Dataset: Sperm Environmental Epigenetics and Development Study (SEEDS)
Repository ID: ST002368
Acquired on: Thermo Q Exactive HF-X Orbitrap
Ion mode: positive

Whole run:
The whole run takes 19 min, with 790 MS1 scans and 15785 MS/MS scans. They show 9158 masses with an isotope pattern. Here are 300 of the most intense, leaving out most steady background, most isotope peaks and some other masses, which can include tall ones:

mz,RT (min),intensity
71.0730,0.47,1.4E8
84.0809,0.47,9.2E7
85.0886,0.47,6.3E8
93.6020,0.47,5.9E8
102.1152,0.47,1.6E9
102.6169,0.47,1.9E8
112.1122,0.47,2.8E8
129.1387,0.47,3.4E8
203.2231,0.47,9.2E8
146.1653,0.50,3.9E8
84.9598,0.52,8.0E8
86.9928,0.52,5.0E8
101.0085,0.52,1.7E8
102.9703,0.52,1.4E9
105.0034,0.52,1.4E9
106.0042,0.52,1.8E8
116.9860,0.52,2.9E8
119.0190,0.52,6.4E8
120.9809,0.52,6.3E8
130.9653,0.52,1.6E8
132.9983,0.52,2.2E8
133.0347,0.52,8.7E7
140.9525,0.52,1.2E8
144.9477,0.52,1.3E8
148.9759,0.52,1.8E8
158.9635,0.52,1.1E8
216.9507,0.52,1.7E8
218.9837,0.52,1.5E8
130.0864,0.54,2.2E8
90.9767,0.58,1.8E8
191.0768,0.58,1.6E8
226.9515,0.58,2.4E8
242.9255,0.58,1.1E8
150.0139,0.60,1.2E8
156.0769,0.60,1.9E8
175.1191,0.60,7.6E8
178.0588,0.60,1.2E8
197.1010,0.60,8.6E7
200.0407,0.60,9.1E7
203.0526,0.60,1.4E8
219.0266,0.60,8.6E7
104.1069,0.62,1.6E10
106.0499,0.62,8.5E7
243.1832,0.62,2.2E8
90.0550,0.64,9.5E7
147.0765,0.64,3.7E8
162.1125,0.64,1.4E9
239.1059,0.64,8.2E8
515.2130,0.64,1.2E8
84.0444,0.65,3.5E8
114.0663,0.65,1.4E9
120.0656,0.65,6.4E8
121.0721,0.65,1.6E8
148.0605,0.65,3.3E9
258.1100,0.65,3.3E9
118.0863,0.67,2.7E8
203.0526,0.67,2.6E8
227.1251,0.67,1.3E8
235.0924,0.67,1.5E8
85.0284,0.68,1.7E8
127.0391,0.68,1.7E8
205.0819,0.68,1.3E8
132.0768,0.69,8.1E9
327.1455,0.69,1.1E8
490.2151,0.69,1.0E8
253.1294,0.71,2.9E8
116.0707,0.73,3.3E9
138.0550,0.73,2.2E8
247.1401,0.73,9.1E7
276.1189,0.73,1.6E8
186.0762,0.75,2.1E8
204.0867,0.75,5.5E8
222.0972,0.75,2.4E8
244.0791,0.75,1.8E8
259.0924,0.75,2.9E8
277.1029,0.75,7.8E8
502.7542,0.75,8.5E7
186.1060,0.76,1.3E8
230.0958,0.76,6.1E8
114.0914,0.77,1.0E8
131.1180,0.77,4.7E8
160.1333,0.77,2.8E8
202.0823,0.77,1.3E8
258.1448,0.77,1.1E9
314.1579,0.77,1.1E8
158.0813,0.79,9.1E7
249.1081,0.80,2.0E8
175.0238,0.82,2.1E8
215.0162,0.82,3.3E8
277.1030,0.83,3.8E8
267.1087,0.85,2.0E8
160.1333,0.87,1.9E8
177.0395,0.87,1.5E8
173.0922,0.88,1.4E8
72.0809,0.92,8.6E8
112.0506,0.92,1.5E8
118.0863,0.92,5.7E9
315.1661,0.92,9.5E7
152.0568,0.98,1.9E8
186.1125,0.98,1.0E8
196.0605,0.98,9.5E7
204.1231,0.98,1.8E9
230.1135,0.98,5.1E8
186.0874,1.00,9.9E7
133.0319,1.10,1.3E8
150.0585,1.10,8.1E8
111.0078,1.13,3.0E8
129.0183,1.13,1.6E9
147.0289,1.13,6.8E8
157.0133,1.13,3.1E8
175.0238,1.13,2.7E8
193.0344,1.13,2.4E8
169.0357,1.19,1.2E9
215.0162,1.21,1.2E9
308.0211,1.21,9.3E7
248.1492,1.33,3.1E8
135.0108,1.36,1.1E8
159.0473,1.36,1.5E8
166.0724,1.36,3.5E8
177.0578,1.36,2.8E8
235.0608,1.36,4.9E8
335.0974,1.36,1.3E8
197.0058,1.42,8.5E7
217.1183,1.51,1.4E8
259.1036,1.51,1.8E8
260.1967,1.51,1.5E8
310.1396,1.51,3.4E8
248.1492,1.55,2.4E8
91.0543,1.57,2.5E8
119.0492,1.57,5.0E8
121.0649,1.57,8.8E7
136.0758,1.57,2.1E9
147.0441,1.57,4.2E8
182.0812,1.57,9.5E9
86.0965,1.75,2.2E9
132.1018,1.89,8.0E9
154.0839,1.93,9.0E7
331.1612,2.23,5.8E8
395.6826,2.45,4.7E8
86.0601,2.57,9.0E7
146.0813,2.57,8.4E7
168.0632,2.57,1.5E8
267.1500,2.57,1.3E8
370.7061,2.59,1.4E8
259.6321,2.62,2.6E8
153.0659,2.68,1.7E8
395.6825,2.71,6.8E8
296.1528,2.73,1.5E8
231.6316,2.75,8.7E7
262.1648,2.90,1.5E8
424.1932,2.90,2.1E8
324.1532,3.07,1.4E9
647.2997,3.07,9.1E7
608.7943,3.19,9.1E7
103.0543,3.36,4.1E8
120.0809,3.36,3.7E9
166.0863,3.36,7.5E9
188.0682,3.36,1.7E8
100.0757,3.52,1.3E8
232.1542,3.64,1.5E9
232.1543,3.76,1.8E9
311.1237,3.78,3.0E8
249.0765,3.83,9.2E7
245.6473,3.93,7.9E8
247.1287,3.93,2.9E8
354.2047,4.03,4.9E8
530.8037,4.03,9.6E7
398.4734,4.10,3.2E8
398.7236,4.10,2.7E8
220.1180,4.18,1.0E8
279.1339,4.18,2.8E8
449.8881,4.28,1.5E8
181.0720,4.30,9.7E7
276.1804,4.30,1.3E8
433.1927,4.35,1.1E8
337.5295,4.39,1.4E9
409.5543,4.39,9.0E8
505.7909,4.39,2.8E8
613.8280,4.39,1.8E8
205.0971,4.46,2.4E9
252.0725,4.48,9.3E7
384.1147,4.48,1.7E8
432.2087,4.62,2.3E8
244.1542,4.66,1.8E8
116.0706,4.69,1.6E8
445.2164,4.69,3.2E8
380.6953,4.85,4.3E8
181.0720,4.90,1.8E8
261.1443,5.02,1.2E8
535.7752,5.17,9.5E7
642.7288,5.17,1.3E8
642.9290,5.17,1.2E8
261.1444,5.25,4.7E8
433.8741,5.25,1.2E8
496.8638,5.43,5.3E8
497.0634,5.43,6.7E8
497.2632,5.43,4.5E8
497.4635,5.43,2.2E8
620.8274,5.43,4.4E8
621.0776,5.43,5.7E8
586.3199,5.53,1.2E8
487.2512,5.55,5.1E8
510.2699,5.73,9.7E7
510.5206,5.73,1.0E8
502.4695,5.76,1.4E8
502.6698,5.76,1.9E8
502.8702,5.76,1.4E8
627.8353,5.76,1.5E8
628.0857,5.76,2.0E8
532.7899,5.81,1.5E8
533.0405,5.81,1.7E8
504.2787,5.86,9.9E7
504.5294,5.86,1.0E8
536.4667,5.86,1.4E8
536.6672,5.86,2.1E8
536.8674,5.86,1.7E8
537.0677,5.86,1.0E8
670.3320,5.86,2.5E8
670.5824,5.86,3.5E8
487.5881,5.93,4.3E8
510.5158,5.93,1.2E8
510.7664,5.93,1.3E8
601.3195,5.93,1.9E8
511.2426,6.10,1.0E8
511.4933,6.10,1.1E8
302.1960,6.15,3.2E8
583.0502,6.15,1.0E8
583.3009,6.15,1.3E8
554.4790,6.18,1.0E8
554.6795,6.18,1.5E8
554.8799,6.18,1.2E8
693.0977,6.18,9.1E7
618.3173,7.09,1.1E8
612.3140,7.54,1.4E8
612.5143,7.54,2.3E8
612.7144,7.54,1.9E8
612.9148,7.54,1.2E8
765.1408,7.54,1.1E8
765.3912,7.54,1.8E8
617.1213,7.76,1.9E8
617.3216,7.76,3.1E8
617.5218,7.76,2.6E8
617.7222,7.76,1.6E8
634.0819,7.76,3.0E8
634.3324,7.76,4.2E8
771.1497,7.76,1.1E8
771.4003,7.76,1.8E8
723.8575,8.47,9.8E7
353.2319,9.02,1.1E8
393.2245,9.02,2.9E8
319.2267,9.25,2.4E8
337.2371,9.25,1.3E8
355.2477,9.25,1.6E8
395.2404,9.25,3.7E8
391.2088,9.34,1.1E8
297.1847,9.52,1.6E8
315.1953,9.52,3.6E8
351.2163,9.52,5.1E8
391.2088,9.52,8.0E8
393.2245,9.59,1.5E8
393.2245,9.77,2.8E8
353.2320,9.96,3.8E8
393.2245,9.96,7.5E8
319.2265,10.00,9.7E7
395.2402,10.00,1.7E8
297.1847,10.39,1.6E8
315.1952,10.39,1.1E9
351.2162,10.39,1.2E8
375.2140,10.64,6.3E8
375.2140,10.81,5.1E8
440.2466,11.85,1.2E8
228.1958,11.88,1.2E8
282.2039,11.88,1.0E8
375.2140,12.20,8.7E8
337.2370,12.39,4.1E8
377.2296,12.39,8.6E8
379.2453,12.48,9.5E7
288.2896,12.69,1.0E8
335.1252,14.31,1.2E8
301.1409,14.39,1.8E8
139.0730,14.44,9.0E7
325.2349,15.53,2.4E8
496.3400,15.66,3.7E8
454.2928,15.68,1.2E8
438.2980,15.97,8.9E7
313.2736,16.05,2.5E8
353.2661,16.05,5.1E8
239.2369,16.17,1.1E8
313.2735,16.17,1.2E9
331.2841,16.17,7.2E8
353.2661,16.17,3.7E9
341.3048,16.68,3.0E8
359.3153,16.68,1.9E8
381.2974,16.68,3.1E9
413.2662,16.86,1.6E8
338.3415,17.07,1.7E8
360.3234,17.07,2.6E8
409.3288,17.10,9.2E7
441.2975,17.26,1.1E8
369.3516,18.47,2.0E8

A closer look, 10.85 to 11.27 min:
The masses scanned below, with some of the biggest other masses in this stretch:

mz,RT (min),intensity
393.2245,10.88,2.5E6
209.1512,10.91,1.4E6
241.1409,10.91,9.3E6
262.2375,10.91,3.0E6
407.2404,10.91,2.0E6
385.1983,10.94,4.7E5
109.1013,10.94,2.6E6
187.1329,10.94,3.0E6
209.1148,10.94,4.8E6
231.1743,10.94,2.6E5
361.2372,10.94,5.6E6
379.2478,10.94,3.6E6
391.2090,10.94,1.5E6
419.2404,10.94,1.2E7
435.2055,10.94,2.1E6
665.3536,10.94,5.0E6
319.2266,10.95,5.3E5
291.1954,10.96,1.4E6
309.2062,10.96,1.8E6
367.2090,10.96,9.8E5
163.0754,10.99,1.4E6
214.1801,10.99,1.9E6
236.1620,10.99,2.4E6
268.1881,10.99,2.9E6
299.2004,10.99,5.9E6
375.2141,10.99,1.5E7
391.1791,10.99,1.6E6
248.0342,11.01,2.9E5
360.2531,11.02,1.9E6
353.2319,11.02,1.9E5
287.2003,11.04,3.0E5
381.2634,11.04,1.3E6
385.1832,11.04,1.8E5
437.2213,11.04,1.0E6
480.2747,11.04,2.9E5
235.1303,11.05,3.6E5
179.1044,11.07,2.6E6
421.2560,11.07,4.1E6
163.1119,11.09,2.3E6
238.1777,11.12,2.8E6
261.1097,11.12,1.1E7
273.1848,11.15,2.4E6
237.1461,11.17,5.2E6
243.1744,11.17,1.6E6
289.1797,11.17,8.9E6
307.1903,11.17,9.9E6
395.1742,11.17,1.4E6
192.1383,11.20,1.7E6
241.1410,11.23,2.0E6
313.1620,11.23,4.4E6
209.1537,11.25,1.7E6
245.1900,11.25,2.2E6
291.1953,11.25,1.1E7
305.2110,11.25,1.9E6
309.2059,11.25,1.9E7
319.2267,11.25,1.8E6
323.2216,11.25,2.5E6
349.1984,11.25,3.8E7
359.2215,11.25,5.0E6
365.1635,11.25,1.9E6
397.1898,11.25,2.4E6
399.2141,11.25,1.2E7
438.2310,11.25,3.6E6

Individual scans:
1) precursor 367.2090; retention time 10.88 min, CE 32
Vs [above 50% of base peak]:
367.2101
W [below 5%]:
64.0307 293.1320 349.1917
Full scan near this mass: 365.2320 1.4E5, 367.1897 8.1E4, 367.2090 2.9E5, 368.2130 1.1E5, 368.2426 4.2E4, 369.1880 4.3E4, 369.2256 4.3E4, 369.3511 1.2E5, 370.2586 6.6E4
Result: Ion formula probably C18H32NaO6+. A better scan would help confirm this.

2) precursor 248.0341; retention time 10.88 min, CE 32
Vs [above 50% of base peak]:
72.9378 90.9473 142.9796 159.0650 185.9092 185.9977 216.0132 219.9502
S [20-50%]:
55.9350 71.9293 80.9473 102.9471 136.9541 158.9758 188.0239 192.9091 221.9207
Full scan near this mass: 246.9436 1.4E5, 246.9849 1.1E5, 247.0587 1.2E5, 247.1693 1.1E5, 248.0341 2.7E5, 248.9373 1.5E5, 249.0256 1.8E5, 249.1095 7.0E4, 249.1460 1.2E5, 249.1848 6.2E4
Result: Likely inorganic or metal-containing ion.

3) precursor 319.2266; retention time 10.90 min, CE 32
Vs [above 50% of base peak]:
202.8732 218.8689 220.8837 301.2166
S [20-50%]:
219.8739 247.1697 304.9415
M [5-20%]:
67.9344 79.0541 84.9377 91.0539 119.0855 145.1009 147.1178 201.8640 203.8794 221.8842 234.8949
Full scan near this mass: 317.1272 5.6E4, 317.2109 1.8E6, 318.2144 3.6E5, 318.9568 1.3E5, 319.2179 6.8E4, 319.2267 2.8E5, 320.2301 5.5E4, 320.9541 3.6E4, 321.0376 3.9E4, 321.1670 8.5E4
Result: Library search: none. No formula scored well. Neutral losses: H2O to 301.2166. Fragments with one fitting formula: 145.1009 C11H13+, 119.0855 C9H11+, 91.0539 C7H7+, 79.0541 C6H7+.

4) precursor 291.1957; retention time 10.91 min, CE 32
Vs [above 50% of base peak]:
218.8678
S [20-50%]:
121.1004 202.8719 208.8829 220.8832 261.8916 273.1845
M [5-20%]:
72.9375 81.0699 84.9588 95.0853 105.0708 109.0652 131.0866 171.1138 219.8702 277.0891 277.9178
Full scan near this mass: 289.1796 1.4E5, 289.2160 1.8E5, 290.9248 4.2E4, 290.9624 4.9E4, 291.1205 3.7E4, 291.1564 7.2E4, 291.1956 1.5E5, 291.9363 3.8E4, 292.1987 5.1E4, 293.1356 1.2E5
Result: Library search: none. No formula scored well. Neutral losses: H2O to 273.1845. Fragments with one fitting formula: 109.0652 C7H9O+, 95.0853 C7H11+, 81.0699 C6H9+. The spectrum may be mixed.

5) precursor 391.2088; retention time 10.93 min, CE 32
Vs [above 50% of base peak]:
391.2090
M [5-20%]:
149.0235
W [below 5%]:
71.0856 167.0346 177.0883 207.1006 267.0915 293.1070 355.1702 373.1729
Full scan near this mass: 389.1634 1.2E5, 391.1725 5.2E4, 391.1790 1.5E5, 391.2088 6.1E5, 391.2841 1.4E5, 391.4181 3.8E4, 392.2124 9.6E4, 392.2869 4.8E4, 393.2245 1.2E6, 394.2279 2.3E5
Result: Ion formula probably C20H32NaO6+. A better scan would help confirm this.
Peak formulas, by exact mass:
- 391.2090: C20H32NaO6+ precursor
- 177.0883: C9H14NaO2+
- 167.0346: C8H7O4+
- 149.0235: C8H5O3+
- 71.0856: C5H11+

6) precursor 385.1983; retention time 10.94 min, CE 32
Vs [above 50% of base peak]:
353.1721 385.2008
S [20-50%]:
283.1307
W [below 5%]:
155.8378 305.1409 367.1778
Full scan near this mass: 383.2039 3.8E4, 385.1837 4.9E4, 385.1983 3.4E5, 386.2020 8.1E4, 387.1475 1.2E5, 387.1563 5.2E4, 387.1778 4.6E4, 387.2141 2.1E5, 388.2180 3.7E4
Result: Ion formula probably C21H30NaO5+. A better scan would help confirm this.
Peak formulas, by exact mass:
- 385.2008: C21H30NaO5+ precursor
- 353.1721: C20H26NaO4+ (CH4O lost)
- 283.1307: C16H20NaO3+

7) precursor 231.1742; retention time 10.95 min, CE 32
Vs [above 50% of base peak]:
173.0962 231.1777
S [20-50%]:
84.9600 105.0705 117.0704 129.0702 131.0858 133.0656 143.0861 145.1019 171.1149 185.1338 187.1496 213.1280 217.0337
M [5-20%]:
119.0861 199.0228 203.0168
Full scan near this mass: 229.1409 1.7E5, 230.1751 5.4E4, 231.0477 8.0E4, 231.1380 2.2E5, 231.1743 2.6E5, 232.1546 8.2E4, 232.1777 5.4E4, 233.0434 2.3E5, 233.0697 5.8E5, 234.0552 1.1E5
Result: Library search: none. No formula scored well. Fragments with one fitting formula: 143.0861 C11H11+, 131.0858 C10H11+, 129.0702 C10H9+, 119.0861 C9H11+, 117.0704 C9H9+, 105.0705 C8H9+. The spectrum may be mixed.

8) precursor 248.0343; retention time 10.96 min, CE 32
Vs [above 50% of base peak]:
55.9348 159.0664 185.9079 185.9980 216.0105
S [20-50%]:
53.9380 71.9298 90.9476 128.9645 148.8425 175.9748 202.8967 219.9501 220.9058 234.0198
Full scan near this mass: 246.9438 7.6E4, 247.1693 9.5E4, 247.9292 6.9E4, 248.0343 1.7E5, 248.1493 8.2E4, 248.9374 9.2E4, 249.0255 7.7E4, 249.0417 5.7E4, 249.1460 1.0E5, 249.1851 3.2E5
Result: Likely inorganic or metal-containing ion.

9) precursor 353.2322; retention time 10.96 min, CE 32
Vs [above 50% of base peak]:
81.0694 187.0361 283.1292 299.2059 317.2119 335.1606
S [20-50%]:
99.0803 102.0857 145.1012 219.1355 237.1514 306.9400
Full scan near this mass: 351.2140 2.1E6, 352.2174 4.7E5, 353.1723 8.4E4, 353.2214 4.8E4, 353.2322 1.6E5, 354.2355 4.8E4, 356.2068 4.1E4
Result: Ion formula C20H33O5+; adduct and structure open.

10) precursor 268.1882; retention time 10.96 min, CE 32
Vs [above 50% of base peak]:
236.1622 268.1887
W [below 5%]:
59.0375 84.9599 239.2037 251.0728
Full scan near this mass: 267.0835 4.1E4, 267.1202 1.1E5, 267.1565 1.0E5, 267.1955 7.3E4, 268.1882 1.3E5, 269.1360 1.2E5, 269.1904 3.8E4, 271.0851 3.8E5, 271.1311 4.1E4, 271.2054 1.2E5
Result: Ion formula probably C13H27NNaO3+. A better scan would help confirm this.
Peak formulas, by exact mass:
- 268.1887: C13H27NNaO3+ precursor
- 236.1622: C12H23NNaO2+ (CH4O lost)

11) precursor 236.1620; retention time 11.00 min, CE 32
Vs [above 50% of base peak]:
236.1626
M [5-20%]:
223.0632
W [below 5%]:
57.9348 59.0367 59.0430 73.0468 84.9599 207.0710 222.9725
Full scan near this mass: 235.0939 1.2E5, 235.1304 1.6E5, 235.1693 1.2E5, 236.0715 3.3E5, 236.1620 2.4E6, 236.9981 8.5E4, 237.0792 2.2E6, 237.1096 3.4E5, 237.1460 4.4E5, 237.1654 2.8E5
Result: Comes out with scan 10, which has this ion among its fragments, so it may be a piece formed before the scan. From this scan alone: Likely siloxane background ion.

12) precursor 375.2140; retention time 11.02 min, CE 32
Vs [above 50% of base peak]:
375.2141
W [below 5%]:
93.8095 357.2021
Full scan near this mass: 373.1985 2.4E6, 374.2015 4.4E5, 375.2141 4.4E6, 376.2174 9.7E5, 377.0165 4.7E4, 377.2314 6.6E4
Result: Ion formula C20H32NaO5+; adduct and structure open. A better scan would help confirm this.

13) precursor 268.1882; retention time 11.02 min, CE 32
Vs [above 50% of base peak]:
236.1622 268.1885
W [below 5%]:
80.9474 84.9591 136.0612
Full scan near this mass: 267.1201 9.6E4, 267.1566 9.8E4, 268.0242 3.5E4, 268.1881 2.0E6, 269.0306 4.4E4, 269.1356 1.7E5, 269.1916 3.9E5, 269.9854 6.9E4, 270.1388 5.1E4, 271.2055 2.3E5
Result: Ion formula probably C13H27NNaO3+. A better scan would help confirm this.
Peak formulas, by exact mass:
- 268.1885: C13H27NNaO3+ precursor
- 236.1622: C12H23NNaO2+ (CH4O lost)

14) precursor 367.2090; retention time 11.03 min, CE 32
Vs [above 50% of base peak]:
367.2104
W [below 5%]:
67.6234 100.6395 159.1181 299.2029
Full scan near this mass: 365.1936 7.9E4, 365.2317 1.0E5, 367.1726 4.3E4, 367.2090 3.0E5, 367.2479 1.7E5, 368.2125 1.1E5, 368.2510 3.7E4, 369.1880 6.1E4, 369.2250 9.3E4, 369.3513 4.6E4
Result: Ion formula probably C18H32NaO6+. A better scan would help confirm this.

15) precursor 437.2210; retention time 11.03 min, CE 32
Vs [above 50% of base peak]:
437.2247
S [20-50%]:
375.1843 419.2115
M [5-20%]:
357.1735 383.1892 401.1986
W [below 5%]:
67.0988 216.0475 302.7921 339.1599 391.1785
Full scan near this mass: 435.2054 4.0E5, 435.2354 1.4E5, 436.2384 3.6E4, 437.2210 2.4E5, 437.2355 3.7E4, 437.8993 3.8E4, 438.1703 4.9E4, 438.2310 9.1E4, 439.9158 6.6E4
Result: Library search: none. No formula scored well. Neutral losses: H2O to 419.2115, C2H6O to 391.1785, 3 H2O to 383.1892.

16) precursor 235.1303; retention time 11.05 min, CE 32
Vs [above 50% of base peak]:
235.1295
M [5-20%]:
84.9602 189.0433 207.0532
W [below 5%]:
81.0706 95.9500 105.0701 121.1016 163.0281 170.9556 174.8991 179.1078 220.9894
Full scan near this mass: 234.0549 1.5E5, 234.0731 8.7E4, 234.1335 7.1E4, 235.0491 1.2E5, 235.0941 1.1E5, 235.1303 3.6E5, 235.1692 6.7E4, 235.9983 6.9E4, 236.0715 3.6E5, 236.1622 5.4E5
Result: Ion formula C12H20NaO3+; adduct and structure open. Another ion of the same compound would help confirm this.

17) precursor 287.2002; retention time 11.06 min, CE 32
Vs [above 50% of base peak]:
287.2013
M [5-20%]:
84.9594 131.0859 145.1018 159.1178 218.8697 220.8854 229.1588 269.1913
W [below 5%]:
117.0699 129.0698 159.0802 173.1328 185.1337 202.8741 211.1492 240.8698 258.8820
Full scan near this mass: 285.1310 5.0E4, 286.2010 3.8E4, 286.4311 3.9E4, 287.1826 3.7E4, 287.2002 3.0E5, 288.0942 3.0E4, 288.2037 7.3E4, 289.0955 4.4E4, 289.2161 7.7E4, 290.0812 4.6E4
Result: Ion formula C19H27O2+; adduct and structure open.

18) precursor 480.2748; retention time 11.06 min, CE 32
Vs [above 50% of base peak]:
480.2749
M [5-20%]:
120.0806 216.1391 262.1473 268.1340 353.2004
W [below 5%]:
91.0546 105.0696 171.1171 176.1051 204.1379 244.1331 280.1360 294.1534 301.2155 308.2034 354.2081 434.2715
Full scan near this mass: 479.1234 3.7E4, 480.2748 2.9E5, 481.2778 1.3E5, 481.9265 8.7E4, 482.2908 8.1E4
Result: Ion C29H38NO5+, likely [M+H]+ of C29H37NO5; structure open.
Peak formulas, by exact mass:
- 480.2749: C29H38NO5+ precursor
- 301.2155: C20H29O2+
- 268.1340: C17H18NO2+
- 244.1331: C15H18NO2+
- 216.1391: C14H18NO+
- 204.1379: C13H18NO+
- 171.1171: C13H15+
- 120.0806: C8H10N+
- 105.0696: C8H9+
- 91.0546: C7H7+

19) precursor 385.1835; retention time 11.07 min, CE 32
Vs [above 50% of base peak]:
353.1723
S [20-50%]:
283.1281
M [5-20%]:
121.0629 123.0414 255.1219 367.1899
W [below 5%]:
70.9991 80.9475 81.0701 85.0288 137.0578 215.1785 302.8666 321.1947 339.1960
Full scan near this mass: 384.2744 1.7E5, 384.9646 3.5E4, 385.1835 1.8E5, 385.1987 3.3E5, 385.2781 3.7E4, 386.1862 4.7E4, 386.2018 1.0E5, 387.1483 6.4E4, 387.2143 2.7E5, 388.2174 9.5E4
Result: Ion formula probably C17H30NaO8+. A better scan would help confirm this. The spectrum may be mixed.

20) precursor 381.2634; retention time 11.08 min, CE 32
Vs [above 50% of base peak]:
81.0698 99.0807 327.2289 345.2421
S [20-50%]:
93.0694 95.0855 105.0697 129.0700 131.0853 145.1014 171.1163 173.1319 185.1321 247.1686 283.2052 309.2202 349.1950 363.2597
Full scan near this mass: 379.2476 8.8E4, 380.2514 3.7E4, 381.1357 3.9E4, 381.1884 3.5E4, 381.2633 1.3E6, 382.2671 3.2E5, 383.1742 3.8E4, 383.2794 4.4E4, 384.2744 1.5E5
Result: Ion formula C22H37O5+; adduct and structure open.
Peak formulas, by exact mass:
- 345.2421: C22H33O3+ (2 H2O lost)
- 283.2052: C20H27O+
- 247.1686: C16H23O2+
- 185.1321: C14H17+
- 173.1319: C13H17+
- 171.1163: C13H15+
- 145.1014: C11H13+
- 131.0853: C10H11+
- 129.0700: C10H9+
- 105.0697: C8H9+
- 99.0807: C6H11O+
- 95.0855: C7H11+
- 93.0694: C7H9+
- 81.0698: C6H9+

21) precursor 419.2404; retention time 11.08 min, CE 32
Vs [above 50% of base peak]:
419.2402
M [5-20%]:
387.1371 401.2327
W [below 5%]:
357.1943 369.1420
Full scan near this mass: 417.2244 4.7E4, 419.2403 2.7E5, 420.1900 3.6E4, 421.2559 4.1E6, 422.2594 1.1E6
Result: Ion formula C22H36NaO6+; adduct and structure open. A better scan would help confirm this.

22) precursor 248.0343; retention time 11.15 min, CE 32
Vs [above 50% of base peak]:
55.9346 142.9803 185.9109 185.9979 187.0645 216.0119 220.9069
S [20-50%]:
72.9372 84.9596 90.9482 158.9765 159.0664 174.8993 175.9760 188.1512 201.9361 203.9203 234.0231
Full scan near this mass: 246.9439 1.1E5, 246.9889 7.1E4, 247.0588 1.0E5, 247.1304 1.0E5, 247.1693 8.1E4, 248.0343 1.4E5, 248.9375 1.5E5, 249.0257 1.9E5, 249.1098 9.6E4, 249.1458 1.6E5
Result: Likely inorganic or metal-containing ion.

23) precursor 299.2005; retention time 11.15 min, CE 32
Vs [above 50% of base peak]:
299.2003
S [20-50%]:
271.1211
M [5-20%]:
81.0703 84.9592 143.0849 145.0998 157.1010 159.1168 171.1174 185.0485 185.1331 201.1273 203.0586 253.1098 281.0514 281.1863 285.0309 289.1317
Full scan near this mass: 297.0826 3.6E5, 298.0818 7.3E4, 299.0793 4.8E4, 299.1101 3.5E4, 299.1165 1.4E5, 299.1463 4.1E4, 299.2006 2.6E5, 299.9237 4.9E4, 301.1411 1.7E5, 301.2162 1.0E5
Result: Ion formula probably C20H27O2+. The spectrum may be mixed.

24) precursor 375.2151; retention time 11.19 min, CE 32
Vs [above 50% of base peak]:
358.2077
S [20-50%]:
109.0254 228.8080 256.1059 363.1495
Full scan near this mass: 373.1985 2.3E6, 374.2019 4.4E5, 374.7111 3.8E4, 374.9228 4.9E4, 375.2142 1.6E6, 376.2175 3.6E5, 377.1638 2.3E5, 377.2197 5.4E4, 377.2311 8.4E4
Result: Ion formula C20H32NaO5+; adduct and structure open. A better scan would help confirm this. Much of the strong signal is not assigned to this ion.

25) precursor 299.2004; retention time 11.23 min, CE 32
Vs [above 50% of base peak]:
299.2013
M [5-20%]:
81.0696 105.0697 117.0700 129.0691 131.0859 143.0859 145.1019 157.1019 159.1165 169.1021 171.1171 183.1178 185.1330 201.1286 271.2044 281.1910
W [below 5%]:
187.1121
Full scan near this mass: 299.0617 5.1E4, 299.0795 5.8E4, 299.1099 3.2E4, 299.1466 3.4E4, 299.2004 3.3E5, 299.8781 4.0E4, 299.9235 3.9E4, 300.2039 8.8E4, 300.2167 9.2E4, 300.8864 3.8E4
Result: Ion formula C20H27O2+; adduct and structure open.
Peak formulas, by exact mass:
- 299.2013: C20H27O2+ precursor
- 281.1910: C20H25O+ (H2O lost)
- 187.1121: C13H15O+
- 185.1330: C14H17+
- 183.1178: C14H15+
- 171.1171: C13H15+
- 169.1021: C13H13+
- 159.1165: C12H15+
- 157.1019: C12H13+
- 145.1019: C11H13+
- 143.0859: C11H11+
- 131.0859: C10H11+
- 129.0691: C10H9+
- 117.0700: C9H9+
- 105.0697: C8H9+
- 81.0696: C6H9+

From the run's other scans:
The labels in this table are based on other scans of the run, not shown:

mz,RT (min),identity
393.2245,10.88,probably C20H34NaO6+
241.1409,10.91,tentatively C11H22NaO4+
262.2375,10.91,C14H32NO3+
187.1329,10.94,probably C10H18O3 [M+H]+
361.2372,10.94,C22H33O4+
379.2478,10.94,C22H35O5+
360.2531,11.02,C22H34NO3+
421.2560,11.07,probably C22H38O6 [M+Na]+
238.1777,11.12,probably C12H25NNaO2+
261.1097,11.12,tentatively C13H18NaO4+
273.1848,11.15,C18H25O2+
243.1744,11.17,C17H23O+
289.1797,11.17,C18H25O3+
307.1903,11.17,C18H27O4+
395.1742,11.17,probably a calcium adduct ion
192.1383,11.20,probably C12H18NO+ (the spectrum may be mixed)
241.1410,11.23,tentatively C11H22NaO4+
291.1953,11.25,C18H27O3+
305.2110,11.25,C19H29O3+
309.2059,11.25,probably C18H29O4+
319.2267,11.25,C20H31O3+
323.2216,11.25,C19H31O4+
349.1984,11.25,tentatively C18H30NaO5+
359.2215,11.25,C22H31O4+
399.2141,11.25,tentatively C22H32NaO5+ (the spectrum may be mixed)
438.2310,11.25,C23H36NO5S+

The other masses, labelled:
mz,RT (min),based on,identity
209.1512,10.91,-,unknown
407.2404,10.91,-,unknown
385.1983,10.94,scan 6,tentatively C21H30NaO5+
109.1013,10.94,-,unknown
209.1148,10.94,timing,probably [M+Na]+ of the molecule that gives 187.1329 (C10H18O3)
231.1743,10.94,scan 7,unknown
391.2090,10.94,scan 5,tentatively C20H32NaO6+
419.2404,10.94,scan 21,probably C22H36NaO6+
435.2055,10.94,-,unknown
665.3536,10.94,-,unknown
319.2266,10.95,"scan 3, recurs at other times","unknown (perhaps background, or a peak's tail)"
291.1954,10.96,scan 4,unknown
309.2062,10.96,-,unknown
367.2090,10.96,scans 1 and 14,tentatively C18H32NaO6+
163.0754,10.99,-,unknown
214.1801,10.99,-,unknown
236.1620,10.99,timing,probably an in-source fragment of the molecule that gives 268.1881 (tentatively C13H27NNaO3+)
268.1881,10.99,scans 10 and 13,tentatively C13H27NNaO3+
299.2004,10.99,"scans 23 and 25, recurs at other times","tentatively C20H27O2+ (the spectrum may be mixed) (perhaps background, or a peak's tail)"
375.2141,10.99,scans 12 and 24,probably C20H32NaO5+
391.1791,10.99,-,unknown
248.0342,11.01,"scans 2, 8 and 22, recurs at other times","probably an inorganic or metal-containing ion (perhaps background, or a peak's tail)"
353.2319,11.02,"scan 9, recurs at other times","probably C20H33O5+ (perhaps background, or a peak's tail)"
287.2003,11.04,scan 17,probably C19H27O2+
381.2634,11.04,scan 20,C22H37O5+
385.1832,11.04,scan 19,tentatively C17H30NaO8+ (the spectrum may be mixed)
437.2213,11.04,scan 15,unknown
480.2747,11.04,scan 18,probably C29H37NO5 [M+H]+
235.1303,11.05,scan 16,probably C12H20NaO3+
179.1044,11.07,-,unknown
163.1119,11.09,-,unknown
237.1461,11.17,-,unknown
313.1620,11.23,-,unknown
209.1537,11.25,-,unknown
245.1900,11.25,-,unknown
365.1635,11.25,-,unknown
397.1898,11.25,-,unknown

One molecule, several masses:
- At 10.94 min, 2 masses probably come from one molecule, C10H18O3: 187.1329 [M+H]+ and 209.1148 [M+Na]+.